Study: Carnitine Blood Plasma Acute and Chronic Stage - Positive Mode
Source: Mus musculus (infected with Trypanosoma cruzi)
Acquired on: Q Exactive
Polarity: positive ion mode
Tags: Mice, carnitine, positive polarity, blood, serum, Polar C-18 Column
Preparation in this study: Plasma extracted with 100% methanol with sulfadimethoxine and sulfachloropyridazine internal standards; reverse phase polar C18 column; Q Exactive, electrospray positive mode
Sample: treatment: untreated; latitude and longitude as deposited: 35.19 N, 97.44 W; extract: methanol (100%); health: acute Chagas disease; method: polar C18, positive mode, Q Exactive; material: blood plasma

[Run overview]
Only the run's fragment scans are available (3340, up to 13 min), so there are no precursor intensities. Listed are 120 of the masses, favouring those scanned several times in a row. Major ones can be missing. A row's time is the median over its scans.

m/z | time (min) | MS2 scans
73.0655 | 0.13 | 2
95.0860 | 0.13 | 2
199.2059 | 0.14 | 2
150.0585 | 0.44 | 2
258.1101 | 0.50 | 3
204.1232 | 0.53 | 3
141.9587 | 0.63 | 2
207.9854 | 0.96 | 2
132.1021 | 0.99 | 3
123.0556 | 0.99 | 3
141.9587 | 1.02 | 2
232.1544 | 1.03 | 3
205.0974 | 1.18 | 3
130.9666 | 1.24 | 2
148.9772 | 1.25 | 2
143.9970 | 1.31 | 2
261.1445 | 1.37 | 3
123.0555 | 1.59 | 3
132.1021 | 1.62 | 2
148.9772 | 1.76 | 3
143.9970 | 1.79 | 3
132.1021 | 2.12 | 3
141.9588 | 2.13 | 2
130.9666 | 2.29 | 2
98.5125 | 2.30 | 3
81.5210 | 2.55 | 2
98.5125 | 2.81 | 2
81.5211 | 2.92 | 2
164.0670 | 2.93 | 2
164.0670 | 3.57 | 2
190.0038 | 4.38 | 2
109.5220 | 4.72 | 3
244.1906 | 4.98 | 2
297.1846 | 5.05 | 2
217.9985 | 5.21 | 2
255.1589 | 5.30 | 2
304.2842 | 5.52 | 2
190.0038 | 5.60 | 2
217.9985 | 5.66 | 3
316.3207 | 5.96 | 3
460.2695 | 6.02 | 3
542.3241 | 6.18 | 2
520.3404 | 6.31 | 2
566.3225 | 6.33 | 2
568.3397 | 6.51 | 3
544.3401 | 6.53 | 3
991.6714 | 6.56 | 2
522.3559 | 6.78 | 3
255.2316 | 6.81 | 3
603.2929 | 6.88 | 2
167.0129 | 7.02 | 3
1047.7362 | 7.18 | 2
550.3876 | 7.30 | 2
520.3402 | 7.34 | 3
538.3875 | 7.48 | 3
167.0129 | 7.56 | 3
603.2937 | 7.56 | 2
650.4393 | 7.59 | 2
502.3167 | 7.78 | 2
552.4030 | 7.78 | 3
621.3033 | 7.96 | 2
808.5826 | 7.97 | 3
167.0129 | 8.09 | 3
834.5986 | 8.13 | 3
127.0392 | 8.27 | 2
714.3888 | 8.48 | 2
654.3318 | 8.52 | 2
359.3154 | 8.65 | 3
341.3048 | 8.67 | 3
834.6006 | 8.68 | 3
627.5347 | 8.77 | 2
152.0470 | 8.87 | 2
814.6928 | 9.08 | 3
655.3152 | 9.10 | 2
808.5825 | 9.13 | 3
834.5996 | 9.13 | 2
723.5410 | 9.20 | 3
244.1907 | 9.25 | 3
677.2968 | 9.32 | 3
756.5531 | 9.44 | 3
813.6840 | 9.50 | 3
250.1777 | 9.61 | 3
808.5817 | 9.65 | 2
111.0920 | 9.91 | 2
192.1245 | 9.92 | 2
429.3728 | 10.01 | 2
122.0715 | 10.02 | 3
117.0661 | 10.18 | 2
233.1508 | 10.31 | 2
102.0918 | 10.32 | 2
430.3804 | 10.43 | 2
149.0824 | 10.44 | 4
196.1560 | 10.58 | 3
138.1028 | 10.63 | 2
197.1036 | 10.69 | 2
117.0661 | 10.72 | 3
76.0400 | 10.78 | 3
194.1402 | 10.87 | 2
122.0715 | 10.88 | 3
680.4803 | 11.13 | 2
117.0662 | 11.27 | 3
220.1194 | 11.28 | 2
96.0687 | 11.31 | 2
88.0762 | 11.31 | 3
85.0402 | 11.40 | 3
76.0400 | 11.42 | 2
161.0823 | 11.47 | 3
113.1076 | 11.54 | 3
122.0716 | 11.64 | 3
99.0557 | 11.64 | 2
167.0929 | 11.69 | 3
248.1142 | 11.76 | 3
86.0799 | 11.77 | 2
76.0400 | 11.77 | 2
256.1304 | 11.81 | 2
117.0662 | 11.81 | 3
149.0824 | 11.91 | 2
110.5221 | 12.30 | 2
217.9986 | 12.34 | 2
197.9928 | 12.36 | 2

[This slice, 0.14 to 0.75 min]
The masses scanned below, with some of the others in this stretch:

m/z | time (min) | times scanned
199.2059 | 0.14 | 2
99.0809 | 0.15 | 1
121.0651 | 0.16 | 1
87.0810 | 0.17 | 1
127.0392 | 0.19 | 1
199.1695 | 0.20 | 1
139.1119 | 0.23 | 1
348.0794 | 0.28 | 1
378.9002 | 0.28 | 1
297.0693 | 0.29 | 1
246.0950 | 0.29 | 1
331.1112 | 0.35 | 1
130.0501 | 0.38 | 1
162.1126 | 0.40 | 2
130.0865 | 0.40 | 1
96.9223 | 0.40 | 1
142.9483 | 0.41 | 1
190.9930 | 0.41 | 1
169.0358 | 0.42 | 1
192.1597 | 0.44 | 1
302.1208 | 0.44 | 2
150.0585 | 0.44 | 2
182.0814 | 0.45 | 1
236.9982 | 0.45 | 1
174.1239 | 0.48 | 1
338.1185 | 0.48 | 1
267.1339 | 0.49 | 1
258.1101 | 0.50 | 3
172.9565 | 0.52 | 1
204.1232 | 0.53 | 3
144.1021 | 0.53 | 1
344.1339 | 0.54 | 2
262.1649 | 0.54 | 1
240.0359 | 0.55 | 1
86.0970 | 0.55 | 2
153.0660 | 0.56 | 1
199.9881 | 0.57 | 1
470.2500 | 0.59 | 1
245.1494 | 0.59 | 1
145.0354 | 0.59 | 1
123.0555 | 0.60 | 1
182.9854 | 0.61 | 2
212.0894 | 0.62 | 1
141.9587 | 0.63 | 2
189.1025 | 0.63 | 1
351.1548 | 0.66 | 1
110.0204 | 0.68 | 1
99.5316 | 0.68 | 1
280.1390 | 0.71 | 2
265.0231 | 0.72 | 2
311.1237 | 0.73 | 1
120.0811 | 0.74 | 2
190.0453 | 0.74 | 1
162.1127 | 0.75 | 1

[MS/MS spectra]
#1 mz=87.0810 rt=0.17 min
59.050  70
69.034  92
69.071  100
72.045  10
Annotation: Ion C5H11O+, likely [M+H]+ of C5H10O; structure open.
Candidates for C5H10O [M+H]+, with the chance of each:
- 0.36 2-methyl-3-buten-2-ol, C=CC(C)(C)O
- 0.08 Cyclopentanol, OC1CCCC1
- 0.03 2-Pentanone, CCCC(C)=O
- 0.03 Isovaleraldehyde, CC(C)CC=O
- 0.03 2-methylbutanal, CCC(C)C=O
- 0.47 something else
Fragment ions:
- 59.050: C3H7O+ loss of C2H4
- 69.071: C5H9+ loss of H2O

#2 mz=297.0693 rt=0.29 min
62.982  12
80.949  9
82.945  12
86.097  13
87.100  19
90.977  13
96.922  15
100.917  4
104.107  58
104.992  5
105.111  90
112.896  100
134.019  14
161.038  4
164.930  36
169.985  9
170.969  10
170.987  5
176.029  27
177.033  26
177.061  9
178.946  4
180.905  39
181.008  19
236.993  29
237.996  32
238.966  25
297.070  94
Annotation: Precursor loses C3H9N to 237.996. Fragments with one fitting formula: 86.097 C5H12N+. No confident formula. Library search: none.

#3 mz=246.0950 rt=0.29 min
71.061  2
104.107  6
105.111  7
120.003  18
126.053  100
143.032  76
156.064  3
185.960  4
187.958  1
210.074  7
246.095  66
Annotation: Ion C8H17NNaO6+, likely [M+Na]+ of C8H17NO6; structure open.
Candidates for C8H17NO6 [M+Na]+, with the chance of each:
- 0.20 O=CC(NCCO)C(O)C(O)C(O)CO (in silico)
- 0.06 2-(2-aminoethoxy)-3,4,5,6-tetrahydroxyhexanal, NCCOC(C=O)C(O)C(O)C(O)CO
- 0.74 something else
Fragment ions:
- 104.107: C5H14NO+
- 126.053: C4H9NNaO2+
- 143.032: C4H8NaO4+
- 246.095: C8H17NNaO6+ precursor

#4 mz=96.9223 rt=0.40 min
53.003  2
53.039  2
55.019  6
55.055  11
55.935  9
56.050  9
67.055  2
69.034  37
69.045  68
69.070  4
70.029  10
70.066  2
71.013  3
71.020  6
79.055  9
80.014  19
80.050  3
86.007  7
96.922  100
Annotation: No confident formula. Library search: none.

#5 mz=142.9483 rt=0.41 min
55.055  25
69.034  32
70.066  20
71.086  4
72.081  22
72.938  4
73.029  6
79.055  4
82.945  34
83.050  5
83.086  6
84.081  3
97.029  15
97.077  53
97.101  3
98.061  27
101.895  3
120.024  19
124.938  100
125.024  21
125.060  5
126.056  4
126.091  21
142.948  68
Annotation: Precursor loses H2O to 124.938. No confident formula. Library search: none.

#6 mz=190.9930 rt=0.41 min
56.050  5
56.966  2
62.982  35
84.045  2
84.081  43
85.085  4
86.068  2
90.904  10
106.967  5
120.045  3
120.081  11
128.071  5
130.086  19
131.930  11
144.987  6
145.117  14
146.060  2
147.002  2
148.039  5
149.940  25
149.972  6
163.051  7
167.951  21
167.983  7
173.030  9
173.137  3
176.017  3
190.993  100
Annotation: Reads as inorganic or metal-containing ion. A better scan would help confirm this.

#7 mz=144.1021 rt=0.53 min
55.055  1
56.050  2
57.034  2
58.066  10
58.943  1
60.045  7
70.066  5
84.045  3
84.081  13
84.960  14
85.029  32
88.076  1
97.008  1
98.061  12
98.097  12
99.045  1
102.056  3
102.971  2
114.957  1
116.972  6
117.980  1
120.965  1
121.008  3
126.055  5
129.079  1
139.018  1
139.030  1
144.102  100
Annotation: The ion is C7H14NO2+.
Fragment ions:
- 56.050: C3H6N+ loss of C4H8O2
- 57.034: C3H5O+ loss of C4H9NO
- 58.066: C3H8N+ loss of C4H6O2
- 60.045: C2H6NO+ loss of C5H8O
- 70.066: C4H8N+ loss of C3H6O2
- 84.045: C4H6NO+ loss of C3H8O
- 84.081: C5H10N+ loss of C2H4O2
- 85.029: C4H5O2+ loss of C3H9N
- 98.061: C5H8NO+ loss of C2H6O
- 98.097: C6H12N+ loss of CH2O2
- 99.045: C5H7O2+ loss of C2H7N
- 102.056: C4H8NO2+ loss of C3H6
- 144.102: C7H14NO2+ precursor

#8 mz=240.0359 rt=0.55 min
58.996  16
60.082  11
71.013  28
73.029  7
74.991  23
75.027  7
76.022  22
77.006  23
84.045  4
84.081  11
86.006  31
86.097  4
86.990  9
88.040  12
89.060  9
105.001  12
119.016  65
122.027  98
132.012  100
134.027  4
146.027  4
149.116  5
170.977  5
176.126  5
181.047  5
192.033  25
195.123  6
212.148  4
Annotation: Ion C7H14NO4S2+, likely [M+H]+ of C7H13NO4S2; structure open. Class: Carboxylic acids and derivatives.
Candidates for C7H13NO4S2 [M+H]+, with the chance of each:
- 0.21 CSC(CC(=O)O)SCC(N)C(=O)O (in silico)
- 0.79 something else
Fragment ions:
- 58.996: C2H3S+
- 60.082: C3H10N+
- 71.013: C3H3O2+
- 73.029: C3H5O2+
- 74.991: C2H3OS+
- 75.027: C3H7S+
- 76.022: C2H6NS+
- 77.006: C2H5OS+
- 84.081: C5H10N+
- 86.006: C3H4NS+
- 86.990: C3H3OS+
- 88.040: C3H6NO2+
- 89.060: C4H9O2+
- 105.001: C3H5O2S+
- 119.016: C4H7O2S+
- 122.027: C3H8NO2S+
- 132.012: C4H6NO2S+
- 146.027: C5H8NO2S+ loss of C2H6O2S
- 192.033: C6H10NO4S+ loss of CH4S

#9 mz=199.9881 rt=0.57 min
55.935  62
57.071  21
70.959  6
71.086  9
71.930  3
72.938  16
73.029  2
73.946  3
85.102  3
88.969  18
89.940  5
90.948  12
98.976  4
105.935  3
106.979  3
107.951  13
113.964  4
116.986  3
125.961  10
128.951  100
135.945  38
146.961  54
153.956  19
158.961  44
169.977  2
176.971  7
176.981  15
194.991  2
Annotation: Reads as inorganic or metal-containing ion.

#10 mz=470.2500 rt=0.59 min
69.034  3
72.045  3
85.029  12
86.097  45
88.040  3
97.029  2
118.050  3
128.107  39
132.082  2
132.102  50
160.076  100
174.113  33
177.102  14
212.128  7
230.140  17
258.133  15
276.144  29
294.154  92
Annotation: Fragments with one fitting formula: 86.097 C5H12N+, 85.029 C4H5O2+. Tentative formulas, best first: C22H36N3O8+ 0.21. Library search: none.

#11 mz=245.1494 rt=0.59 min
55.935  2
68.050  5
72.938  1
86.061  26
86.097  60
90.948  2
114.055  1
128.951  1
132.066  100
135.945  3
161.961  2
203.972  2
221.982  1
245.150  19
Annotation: [M+H]+ of C11H20N2O4; probably CC(C)CC(N)C(=O)N1CC(O)CC1C(=O)O or a near isomer.
Fragment ions:
- 68.050: C4H6N+
- 86.061: C4H8NO+
- 86.097: C5H12N+
- 132.066: C5H10NO3+
- 245.150: C11H21N2O4+ precursor

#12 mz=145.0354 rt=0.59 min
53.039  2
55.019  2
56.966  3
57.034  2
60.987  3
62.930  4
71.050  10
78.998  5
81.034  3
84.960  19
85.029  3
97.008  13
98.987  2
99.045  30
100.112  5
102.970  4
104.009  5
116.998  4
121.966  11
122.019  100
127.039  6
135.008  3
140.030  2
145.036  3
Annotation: No confident formula. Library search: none.

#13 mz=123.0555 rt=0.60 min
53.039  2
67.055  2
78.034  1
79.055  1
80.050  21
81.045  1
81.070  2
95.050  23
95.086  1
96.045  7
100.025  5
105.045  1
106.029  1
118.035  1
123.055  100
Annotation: The ion is C6H7N2O+.

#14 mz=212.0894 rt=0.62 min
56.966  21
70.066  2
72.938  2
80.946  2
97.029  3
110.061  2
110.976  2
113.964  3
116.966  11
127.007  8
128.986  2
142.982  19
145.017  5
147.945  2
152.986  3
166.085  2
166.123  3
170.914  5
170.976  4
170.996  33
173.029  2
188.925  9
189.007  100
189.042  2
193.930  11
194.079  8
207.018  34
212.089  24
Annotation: The ion is C8H15NNaO4+. This ion alone may not settle the call. Much of the strong signal is not assigned to this ion.

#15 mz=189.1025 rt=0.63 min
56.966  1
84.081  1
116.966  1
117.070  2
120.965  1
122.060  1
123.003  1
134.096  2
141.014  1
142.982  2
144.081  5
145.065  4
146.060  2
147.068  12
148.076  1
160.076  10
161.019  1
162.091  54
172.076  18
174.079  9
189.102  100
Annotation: The ion is C11H13N2O+.
Fragment ions:
- 134.096: C9H12N+ loss of C2HNO
- 144.081: C10H10N+ loss of CH3NO
- 145.065: C10H9O+ loss of CH4N2
- 146.060: C9H8NO+ loss of C2H5N
- 147.068: C9H9NO+•
- 160.076: C10H10NO+ loss of CH3N
- 162.091: C10H12NO+ loss of HCN
- 172.076: C11H10NO+ loss of NH3
- 174.079: C10H10N2O+•
- 189.102: C11H13N2O+ precursor

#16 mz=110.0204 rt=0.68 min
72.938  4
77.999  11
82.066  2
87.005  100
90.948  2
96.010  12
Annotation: Reads as inorganic or metal-containing ion. A better scan would help confirm this.

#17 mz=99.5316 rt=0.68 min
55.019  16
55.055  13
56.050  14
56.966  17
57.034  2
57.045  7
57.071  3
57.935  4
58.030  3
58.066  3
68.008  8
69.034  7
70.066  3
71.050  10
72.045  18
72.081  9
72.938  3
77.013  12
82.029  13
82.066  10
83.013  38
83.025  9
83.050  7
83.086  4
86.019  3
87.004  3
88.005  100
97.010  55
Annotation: No confident formula. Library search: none.

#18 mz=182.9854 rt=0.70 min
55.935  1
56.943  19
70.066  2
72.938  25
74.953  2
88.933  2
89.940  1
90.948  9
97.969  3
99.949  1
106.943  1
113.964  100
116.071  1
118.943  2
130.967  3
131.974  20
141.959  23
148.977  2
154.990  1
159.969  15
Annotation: Reads as inorganic or metal-containing ion.

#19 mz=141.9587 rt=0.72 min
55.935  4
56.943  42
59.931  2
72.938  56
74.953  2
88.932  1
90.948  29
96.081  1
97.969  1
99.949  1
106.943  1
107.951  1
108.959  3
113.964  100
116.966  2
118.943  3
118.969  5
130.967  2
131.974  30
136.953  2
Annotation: Reads as inorganic or metal-containing ion.

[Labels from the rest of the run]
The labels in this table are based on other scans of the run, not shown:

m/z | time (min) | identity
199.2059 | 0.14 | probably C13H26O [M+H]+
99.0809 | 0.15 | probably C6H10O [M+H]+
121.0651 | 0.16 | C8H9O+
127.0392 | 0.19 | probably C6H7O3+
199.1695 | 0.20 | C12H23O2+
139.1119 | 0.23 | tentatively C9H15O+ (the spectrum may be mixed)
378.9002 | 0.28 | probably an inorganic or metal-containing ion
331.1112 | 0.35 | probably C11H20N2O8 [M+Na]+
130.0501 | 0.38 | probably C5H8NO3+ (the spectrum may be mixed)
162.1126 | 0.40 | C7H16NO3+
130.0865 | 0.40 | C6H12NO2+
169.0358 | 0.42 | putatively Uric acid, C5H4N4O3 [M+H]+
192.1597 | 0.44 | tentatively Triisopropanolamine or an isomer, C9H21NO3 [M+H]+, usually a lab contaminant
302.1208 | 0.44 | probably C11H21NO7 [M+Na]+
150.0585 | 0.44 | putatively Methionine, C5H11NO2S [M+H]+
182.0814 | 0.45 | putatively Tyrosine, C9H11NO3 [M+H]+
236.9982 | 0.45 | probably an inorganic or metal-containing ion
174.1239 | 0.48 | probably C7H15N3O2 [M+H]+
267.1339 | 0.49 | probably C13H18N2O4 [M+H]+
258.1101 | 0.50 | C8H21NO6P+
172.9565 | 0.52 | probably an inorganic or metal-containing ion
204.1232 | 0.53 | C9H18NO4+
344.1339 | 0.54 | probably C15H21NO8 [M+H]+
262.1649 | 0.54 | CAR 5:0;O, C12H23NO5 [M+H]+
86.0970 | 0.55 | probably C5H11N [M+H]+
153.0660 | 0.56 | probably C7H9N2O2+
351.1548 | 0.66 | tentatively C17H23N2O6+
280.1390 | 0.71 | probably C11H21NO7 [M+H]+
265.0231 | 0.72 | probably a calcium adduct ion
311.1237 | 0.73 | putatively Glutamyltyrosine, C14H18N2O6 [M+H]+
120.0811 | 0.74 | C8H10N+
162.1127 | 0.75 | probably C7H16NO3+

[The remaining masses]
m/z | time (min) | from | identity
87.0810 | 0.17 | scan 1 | probably C5H10O [M+H]+
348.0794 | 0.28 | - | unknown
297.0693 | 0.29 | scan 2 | unknown
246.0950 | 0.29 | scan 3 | probably C8H17NO6 [M+Na]+
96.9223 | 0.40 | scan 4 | unknown
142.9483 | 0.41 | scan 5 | unknown
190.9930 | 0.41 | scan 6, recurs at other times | probably an inorganic or metal-containing ion (perhaps background, or a peak's tail)
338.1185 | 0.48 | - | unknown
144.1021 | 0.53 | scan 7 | C7H14NO2+
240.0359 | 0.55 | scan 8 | probably C7H13NO4S2 [M+H]+
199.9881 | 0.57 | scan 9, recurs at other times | probably an inorganic or metal-containing ion (perhaps background, or a peak's tail)
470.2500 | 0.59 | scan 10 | unknown
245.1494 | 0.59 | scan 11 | likely CC(C)CC(N)C(=O)N1CC(O)CC1C(=O)O or an isomer, C11H20N2O4 [M+H]+
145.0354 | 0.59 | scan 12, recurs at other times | unknown (perhaps background, or a peak's tail)
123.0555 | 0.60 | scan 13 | probably C6H7N2O+
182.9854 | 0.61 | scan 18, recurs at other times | probably an inorganic or metal-containing ion (perhaps background, or a peak's tail)
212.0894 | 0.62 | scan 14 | probably C8H15NNaO4+ (the spectrum may be mixed)
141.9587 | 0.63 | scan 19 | probably an inorganic or metal-containing ion
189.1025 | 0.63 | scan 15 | C11H13N2O+
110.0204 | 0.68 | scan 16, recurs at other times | probably an inorganic or metal-containing ion (perhaps background, or a peak's tail)
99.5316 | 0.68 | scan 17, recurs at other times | unknown (perhaps background, or a peak's tail)
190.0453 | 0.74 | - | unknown